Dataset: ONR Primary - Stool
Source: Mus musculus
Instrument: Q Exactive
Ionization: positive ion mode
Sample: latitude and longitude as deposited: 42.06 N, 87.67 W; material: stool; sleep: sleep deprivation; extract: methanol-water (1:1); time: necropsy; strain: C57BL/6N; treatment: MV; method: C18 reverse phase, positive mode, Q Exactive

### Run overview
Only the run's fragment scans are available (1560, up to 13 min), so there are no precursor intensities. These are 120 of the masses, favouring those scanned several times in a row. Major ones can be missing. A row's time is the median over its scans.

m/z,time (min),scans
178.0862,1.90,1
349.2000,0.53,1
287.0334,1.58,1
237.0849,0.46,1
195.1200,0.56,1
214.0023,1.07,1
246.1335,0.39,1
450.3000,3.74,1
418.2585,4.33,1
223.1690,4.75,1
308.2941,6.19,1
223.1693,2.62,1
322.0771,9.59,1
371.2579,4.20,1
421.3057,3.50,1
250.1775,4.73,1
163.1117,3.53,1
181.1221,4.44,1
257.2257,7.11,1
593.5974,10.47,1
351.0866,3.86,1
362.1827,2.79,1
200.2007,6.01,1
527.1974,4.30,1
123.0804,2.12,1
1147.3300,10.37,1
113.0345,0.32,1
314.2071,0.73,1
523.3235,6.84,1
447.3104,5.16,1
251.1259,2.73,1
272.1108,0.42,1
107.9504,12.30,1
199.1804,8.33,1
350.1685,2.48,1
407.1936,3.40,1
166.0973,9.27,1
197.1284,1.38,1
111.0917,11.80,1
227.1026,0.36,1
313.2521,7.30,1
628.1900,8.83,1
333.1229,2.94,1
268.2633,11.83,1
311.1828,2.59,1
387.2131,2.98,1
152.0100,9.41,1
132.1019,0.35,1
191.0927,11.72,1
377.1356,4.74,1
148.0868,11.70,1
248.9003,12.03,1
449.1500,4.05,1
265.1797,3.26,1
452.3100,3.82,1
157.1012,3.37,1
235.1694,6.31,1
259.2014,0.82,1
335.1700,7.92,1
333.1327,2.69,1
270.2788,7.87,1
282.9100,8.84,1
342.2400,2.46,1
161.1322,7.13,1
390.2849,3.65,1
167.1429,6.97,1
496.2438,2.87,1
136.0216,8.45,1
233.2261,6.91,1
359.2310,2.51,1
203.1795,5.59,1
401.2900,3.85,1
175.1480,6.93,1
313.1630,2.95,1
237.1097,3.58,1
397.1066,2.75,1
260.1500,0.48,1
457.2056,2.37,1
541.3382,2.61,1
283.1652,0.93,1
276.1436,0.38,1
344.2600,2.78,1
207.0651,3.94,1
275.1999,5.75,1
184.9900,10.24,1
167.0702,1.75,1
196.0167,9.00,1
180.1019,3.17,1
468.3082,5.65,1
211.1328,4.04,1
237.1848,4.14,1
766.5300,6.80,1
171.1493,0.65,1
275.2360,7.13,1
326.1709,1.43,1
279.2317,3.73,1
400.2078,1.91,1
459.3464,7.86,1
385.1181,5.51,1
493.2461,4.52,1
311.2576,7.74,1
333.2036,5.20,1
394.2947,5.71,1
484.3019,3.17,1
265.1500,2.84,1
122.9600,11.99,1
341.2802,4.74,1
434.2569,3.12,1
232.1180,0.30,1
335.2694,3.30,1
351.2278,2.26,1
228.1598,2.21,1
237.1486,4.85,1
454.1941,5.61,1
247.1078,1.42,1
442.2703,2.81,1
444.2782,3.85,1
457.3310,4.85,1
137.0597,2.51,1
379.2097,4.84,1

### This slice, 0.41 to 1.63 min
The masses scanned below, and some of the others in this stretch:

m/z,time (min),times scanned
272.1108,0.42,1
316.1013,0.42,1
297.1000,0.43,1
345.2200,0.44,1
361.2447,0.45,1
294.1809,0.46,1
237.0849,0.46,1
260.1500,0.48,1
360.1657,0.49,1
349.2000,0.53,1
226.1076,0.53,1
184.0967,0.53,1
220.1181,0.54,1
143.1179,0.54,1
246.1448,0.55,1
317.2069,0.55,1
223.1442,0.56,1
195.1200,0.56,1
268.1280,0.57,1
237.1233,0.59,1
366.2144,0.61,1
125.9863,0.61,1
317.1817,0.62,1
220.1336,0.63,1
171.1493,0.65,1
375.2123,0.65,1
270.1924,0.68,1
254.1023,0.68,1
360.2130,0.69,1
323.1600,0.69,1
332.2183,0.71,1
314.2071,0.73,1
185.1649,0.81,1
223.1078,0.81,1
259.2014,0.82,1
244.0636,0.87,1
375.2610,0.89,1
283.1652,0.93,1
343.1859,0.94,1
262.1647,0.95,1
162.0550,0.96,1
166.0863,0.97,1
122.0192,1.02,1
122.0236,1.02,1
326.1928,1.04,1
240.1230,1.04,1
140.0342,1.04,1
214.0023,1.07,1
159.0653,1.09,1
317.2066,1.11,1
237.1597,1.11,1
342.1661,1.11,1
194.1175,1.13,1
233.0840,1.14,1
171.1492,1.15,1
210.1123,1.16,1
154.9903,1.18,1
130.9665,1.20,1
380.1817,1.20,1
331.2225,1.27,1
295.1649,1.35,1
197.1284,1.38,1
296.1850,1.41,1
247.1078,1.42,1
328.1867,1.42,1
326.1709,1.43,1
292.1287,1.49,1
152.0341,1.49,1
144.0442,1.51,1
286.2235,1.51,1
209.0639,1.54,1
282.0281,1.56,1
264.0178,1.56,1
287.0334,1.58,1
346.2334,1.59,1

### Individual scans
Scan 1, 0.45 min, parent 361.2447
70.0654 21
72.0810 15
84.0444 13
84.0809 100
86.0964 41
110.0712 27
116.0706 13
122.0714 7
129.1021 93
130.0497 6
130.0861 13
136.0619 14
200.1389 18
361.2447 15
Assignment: C16H33N4O5+; most likely C16H32N4O5 as [M+H]+. No structure assigned. (p = 0.91). Likely class: Polypeptides.
Peak assignments:
  70.0654 = C4H8N+
  72.0810 = C4H10N+
  84.0444 = C4H6NO+
  84.0809 = C5H10N+
  86.0964 = C5H12N+
  110.0712 = C5H8N3+
  116.0706 = C5H10NO2+
  122.0714 = C6H8N3+
  129.1021 = C6H13N2O+
  130.0497 = C5H8NO3+
  130.0861 = C6H12NO2+
  200.1389 = C9H18N3O2+
  361.2447 = precursor
Candidates for C16H32N4O5 [M+H]+, with the chance of each:
  Thr-Lys-Leu, CC(C)CC(NC(=O)C(CCCCN)NC(=O)C(N)C(C)O)C(=O)O 27%
  Thr-Lys-Ile, CCC(C)C(NC(=O)C(CCCCN)NC(=O)C(N)C(C)O)C(=O)O 5%
  other 68%

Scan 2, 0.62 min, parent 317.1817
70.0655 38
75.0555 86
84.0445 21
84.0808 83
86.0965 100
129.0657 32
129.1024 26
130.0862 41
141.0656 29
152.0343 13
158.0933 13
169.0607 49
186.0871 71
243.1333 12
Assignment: C13H25N4O5+; most likely C13H24N4O5 as [M+H]+. No structure assigned. (p = 0.96). Likely class: Carboxylic acids and derivatives.
Peak assignments:
  70.0655 = C4H8N+
  75.0555 = C2H7N2O+
  84.0445 = C4H6NO+
  84.0808 = C5H10N+
  86.0965 = C5H12N+
  129.0657 = C5H9N2O2+
  129.1024 = C6H13N2O+
  130.0862 = C6H12NO2+
  141.0656 = C6H9N2O2+
  152.0343 = C7H6NO3+
  158.0933 = C6H12N3O2+
  169.0607 = C7H9N2O3+
  186.0871 = C7H12N3O3+
  243.1333 = C11H19N2O4+ (loss of C2H6N2O)
Candidates for C13H24N4O5 [M+H]+, with the chance of each:
  Gly-Gln-Ile, CCC(C)C(NC(=O)C(CCC(N)=O)NC(=O)CN)C(=O)O 31%
  Gly-Gln-Leu, CC(C)CC(NC(=O)C(CCC(N)=O)NC(=O)CN)C(=O)O 5%
  other 64%

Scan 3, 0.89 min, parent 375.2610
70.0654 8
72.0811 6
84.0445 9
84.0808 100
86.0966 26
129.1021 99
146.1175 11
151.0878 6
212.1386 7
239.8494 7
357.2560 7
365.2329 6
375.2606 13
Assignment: C17H35N4O5+; most likely C17H34N4O5 as [M+H]+. No structure assigned. (p = 0.97). Likely class: Polypeptides.
Peak assignments:
  70.0654 = C4H8N+
  72.0811 = C4H10N+
  84.0445 = C4H6NO+
  84.0808 = C5H10N+
  86.0966 = C5H12N+
  129.1021 = C6H13N2O+
  146.1175 = C7H16NO2+
  212.1386 = C10H18N3O2+
  375.2606 = precursor

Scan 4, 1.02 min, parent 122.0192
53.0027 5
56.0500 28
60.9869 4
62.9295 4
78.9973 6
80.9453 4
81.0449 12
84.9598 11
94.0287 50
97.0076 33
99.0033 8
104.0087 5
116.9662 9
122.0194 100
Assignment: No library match. Formula: undetermined. Mass differences fit H2O to 104.0087.

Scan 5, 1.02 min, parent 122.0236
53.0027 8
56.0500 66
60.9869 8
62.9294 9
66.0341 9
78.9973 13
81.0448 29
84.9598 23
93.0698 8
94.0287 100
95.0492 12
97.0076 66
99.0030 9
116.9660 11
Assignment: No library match. Formula: undetermined. Mass differences fit CO to 94.0287. Small ions: 94.0287 C5H4NO+, 66.0341 C4H4N+, 56.0500 C3H6N+.

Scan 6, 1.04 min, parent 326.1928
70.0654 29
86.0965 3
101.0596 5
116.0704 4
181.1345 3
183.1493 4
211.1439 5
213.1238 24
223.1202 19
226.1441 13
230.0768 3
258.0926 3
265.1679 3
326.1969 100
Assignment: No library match. Formula: undetermined. Small ions: 116.0704 C5H10NO2+, 101.0596 C5H9O2+, 86.0965 C5H12N+, 70.0654 C4H8N+. Often a marker: 70.0654 (proline immonium); isomers are possible.

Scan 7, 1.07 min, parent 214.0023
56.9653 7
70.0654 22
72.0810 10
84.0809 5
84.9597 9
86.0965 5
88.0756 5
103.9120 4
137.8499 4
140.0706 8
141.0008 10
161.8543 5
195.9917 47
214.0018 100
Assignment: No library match. Formula candidates: C4H10NO5P2+, score 0.40. Mass differences fit H2O to 195.9917, C5H7NO3 to 84.9597.

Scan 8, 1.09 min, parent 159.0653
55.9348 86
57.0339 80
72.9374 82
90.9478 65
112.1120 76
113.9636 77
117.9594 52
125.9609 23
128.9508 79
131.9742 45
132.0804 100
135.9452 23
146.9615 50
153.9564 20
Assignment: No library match. Formula: undetermined. Small ions: 57.0339 C3H5O+.

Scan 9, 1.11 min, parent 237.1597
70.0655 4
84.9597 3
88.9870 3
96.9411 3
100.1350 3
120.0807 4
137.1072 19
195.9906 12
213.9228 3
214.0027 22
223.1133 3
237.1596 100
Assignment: Composition C13H21N2O2+; not identified further. This scan alone may not settle the call.

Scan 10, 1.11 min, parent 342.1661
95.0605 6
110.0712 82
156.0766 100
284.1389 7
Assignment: Tentative composition C15H24N3O6+. This scan alone may not settle the call. (p = 0.71).
Peak assignments:
  95.0605 = C5H7N2+
  110.0712 = C5H8N3+
  156.0766 = C6H10N3O2+

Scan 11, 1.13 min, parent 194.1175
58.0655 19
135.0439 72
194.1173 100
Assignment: [M]+ of C11H16NO2; a weak lead is (4-carboxyphenyl)methyl-trimethylazanium, C[N+](C)(C)Cc1ccc(C(=O)O)cc1 or something close to it. (p = 0.52).
Peak assignments:
  58.0655 = C3H8N+
  135.0439 = C8H7O2+ (loss of C3H9N)
  194.1173 = precursor
Candidates for C11H16NO2 [M]+, with the chance of each:
  (4-carboxyphenyl)methyl-trimethylazanium, C[N+](C)(C)Cc1ccc(C(=O)O)cc1 50%
  (3-carboxyphenyl)methyl-trimethylazanium, C[N+](C)(C)Cc1cccc(C(=O)O)c1 6%
  other 44%

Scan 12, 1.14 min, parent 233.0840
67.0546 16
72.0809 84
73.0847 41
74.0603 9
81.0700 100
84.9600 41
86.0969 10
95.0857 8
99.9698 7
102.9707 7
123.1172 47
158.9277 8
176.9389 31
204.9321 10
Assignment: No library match. Formula: undetermined. Small ions: 123.1172 C9H15+, 95.0857 C7H11+, 81.0700 C6H9+, 67.0546 C5H7+.

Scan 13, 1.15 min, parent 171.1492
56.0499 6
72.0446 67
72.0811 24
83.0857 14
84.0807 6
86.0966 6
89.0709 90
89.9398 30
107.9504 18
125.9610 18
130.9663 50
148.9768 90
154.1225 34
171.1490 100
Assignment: Tentative composition C9H19N2O+. (p = 0.86).
Peak assignments:
  56.0499 = C3H6N+
  72.0446 = C3H6NO+ (loss of C6H13N)
  72.0811 = C4H10N+ (loss of C5H9NO)
  83.0857 = C6H11+ (loss of C3H8N2O)
  84.0807 = C5H10N+ (loss of C4H9NO)
  86.0966 = C5H12N+ (loss of C4H7NO)
  89.0709 = C3H9N2O+ (loss of C6H10)
  154.1225 = C9H16NO+ (loss of NH3)
  171.1490 = precursor

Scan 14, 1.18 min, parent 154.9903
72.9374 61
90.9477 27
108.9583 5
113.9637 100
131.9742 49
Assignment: Likely inorganic or metal-containing ion. (p = 0.80)

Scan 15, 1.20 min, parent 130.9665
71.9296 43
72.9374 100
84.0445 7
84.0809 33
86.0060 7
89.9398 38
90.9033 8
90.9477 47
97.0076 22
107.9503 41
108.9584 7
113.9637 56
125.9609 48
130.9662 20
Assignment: Likely inorganic or metal-containing ion. (p = 0.80)

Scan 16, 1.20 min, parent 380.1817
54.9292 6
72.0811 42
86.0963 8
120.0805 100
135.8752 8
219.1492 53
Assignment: [M+H]+ of C18H25N3O6; a weak lead is Val-Phe-Asp, CC(C)C(N)C(=O)NC(Cc1ccccc1)C(=O)NC(CC(=O)O)C(=O)O or something close to it. (p = 0.62). Likely class: Polypeptides.
Peak assignments:
  72.0811 = C4H10N+
  86.0963 = C5H12N+
  120.0805 = C8H10N+
  219.1492 = C13H19N2O+

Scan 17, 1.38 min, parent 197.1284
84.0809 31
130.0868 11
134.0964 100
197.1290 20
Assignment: Likely alpha-Amino-1H-pyrrole-1-hexanoic acid, NC(CCCCn1cccc1)C(=O)O (C10H16N2O2, [M+H]+). (p = 0.72). Likely class: Carboxylic acids and derivatives.
Peak assignments:
  84.0809 = C5H10N+
  130.0868 = C6H12NO2+ (loss of C4H5N)
  134.0964 = C9H12N+ (loss of CH5NO2)
  197.1290 = precursor
Candidates for C10H16N2O2 [M+H]+, with the chance of each:
  alpha-Amino-1H-pyrrole-1-hexanoic acid, NC(CCCCn1cccc1)C(=O)O 72%
  other 28%

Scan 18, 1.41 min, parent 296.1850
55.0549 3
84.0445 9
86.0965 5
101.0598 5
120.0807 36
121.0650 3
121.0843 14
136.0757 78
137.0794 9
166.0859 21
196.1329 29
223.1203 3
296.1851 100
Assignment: Tentative composition C16H26NO4+. This scan alone may not settle the call. (p = 0.89).
Peak assignments:
  55.0549 = C4H7+
  84.0445 = C4H6NO+
  86.0965 = C5H12N+
  101.0598 = C5H9O2+
  120.0807 = C8H10N+
  121.0650 = C8H9O+
  136.0757 = C8H10NO+
  166.0859 = C9H12NO2+
  196.1329 = C11H18NO2+
  296.1851 = precursor

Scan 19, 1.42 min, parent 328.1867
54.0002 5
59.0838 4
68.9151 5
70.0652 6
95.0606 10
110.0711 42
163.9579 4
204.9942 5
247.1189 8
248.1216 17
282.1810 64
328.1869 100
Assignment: Tentative composition C15H26N3O5+. (p = 0.71).
Peak assignments:
  70.0652 = C4H8N+
  95.0606 = C5H7N2+
  110.0711 = C5H8N3+
  282.1810 = C14H24N3O3+ (loss of CH2O2)
  328.1869 = precursor

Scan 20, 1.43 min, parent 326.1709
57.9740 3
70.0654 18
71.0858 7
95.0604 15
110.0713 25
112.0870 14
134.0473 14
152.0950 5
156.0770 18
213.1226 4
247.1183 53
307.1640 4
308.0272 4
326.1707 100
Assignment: C15H24N3O5+; most likely C15H23N3O5 as [M+H]+. No structure assigned. (p = 0.81). Likely class: Carboxylic acids and derivatives. This scan alone may not settle the call.
Peak assignments:
  70.0654 = C4H8N+
  71.0858 = C5H11+
  95.0604 = C5H7N2+
  110.0713 = C5H8N3+
  112.0870 = C5H10N3+
  134.0473 = C7H6N2O+•
  156.0770 = C6H10N3O2+
  213.1226 = C10H17N2O3+
  326.1707 = precursor

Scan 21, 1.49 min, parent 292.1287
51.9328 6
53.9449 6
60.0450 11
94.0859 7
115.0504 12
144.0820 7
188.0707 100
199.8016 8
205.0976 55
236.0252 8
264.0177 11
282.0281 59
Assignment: [M+H]+ of C14H17N3O4; a weak lead is NC(CO)C(=O)NC(Cc1c[nH]c2ccccc12)C(=O)O or something close to it. (p = 0.67). Likely class: Carboxylic acids and derivatives. This scan alone may not settle the call.
Peak assignments:
  60.0450 = C2H6NO+
  115.0504 = C4H7N2O2+
  188.0707 = C11H10NO2+
  205.0976 = C11H13N2O2+ (loss of C3H5NO2)

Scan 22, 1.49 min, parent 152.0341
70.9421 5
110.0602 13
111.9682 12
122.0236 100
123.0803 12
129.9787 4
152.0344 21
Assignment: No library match. Formula candidates: C7H6NO3+, score 0.44. Mass differences fit CH2O to 122.0236.

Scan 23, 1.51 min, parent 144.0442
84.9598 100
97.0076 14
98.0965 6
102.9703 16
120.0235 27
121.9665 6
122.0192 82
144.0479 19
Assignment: Tentative composition C9H6NO+. This scan alone may not settle the call. Some main peaks are unassigned, so the spectrum may be mixed.

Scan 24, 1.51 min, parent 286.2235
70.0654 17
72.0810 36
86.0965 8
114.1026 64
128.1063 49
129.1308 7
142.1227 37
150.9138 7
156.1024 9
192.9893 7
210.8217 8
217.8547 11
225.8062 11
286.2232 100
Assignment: Tentative composition C13H28N5O2+. (p = 0.66).
Peak assignments:
  70.0654 = C4H8N+
  72.0810 = C4H10N+
  86.0965 = C5H12N+
  114.1026 = C5H12N3+
  128.1063 = C7H14NO+
  142.1227 = C8H16NO+
  156.1024 = C8H14NO2+
  286.2232 = precursor
Candidates for C13H27N5O2 [M+H]+, with the chance of each:
  CC(=O)NC(CC(C)C)C(=O)NCCCCNC(=N)N (in silico) 16%
  other 84%

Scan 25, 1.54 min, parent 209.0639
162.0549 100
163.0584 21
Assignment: C10H10NO4+; most likely C10H9NO4 as [M+H]+. No structure assigned. What was isolated is the M+1 isotope of that ion. (p = 0.85)

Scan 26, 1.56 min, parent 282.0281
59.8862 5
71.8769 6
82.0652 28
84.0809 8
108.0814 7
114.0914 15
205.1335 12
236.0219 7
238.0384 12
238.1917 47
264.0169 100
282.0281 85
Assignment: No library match. Formula: undetermined. Mass differences fit H2O to 264.0169, CO2 to 238.0384. Small ions: 114.0914 C6H12NO+, 84.0809 C5H10N+, 82.0652 C5H8N+.

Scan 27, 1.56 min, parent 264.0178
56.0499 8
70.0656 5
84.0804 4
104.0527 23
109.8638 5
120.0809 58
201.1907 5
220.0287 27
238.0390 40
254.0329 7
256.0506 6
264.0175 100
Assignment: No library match. Formula: undetermined. Mass differences fit CO2 to 220.0287. Small ions: 70.0656 C4H8N+, 56.0499 C3H6N+.

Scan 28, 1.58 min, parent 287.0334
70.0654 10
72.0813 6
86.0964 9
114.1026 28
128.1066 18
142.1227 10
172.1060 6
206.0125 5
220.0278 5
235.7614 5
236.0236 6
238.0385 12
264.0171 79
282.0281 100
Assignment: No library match. Formula: undetermined. Small ions: 86.0964 C5H12N+, 72.0813 C4H10N+, 70.0654 C4H8N+.

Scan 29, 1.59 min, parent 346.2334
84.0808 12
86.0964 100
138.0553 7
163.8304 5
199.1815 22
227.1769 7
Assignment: C16H32N3O5+; most likely C16H31N3O5 as [M+H]+. No structure assigned. (p = 0.97). Likely class: Polypeptides.
Peak assignments:
  84.0808 = C5H10N+
  86.0964 = C5H12N+
  138.0553 = C7H8NO2+
  199.1815 = C11H23N2O+

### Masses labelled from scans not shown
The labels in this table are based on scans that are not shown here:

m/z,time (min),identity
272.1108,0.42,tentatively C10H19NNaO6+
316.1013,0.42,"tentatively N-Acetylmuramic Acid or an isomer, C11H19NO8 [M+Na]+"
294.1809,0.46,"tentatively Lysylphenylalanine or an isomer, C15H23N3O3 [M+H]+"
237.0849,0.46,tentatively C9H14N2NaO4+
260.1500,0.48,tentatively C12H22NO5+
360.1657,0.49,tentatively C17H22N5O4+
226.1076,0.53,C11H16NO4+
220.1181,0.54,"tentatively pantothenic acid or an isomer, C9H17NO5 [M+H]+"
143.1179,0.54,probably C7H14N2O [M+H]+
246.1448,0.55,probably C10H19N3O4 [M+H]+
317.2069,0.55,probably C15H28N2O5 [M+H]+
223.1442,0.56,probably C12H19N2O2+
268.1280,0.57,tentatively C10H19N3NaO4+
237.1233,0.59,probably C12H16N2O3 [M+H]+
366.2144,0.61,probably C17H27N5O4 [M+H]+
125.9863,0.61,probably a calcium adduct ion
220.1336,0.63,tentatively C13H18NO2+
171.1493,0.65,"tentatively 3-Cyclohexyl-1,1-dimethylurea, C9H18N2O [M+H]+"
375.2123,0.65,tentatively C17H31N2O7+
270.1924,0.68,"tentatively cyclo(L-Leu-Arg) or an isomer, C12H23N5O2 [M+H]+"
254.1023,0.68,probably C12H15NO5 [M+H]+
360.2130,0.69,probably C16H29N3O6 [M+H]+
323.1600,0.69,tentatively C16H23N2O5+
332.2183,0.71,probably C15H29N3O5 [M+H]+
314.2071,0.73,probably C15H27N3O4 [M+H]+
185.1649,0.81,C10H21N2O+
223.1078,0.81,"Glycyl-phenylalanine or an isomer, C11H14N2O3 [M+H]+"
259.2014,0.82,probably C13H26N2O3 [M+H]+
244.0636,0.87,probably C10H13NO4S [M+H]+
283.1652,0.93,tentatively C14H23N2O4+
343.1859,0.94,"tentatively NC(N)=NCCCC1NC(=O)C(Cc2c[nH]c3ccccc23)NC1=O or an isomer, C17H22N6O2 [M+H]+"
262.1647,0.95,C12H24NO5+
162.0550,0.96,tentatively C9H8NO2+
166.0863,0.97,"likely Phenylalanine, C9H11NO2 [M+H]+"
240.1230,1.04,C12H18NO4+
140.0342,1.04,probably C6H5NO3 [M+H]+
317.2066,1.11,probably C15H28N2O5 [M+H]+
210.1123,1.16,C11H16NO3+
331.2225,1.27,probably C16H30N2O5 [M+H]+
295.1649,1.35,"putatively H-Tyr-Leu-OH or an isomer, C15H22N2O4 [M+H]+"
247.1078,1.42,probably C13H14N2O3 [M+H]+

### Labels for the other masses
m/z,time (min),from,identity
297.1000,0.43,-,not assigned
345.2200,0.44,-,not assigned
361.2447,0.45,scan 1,probably C16H32N4O5 [M+H]+
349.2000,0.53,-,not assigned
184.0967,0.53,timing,probably [M+H-2H2O]+ of the molecule that gives 220.1181 (tentatively pantothenic acid or an isomer)
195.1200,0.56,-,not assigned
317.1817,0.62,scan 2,probably C13H24N4O5 [M+H]+
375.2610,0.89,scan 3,probably C17H34N4O5 [M+H]+
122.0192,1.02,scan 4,not assigned
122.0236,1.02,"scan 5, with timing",probably [M+H-H2O]+ of the molecule that gives 140.0342 (C6H5NO3)
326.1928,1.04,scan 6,not assigned
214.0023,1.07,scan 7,not assigned
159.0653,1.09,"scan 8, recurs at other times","not assigned (perhaps background, or a peak's tail)"
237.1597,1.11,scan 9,probably C13H21N2O2+
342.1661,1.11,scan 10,tentatively C15H24N3O6+
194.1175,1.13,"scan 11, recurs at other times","tentatively (4-carboxyphenyl)methyl-trimethylazanium or an isomer, C11H16NO2 [M]+, usually a lab contaminant (perhaps background, or a peak's tail)"
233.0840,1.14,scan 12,not assigned
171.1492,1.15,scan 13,tentatively C9H19N2O+
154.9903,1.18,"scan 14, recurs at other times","probably an inorganic or metal-containing ion (perhaps background, or a peak's tail)"
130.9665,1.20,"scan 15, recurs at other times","probably an inorganic or metal-containing ion (perhaps background, or a peak's tail)"
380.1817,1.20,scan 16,"tentatively Val-Phe-Asp or an isomer, C18H25N3O6 [M+H]+"
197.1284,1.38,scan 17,"likely alpha-Amino-1H-pyrrole-1-hexanoic acid, C10H16N2O2 [M+H]+"
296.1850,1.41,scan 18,tentatively C16H26NO4+
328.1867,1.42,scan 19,tentatively C15H26N3O5+
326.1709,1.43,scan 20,probably C15H23N3O5 [M+H]+
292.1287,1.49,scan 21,"tentatively NC(CO)C(=O)NC(Cc1c[nH]c2ccccc12)C(=O)O or an isomer, C14H17N3O4 [M+H]+"
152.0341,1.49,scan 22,not assigned
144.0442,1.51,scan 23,tentatively C9H6NO+ (the spectrum may be mixed)
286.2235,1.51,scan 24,tentatively C13H28N5O2+
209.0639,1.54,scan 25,perhaps an isotope peak of C10H10NO4+
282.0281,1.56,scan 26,not assigned
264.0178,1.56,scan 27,not assigned
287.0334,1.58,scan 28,not assigned
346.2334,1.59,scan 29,probably C16H31N3O5 [M+H]+

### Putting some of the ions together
- At 0.54 min, 2 masses probably come from one molecule, tentatively pantothenic acid or an isomer (C9H17NO5): 220.1181 [M+H]+ and 184.0967 [M+H-2H2O]+.
- At 1.04 min, 2 masses probably come from one molecule, C6H5NO3: 140.0342 [M+H]+ and 122.0236 [M+H-H2O]+.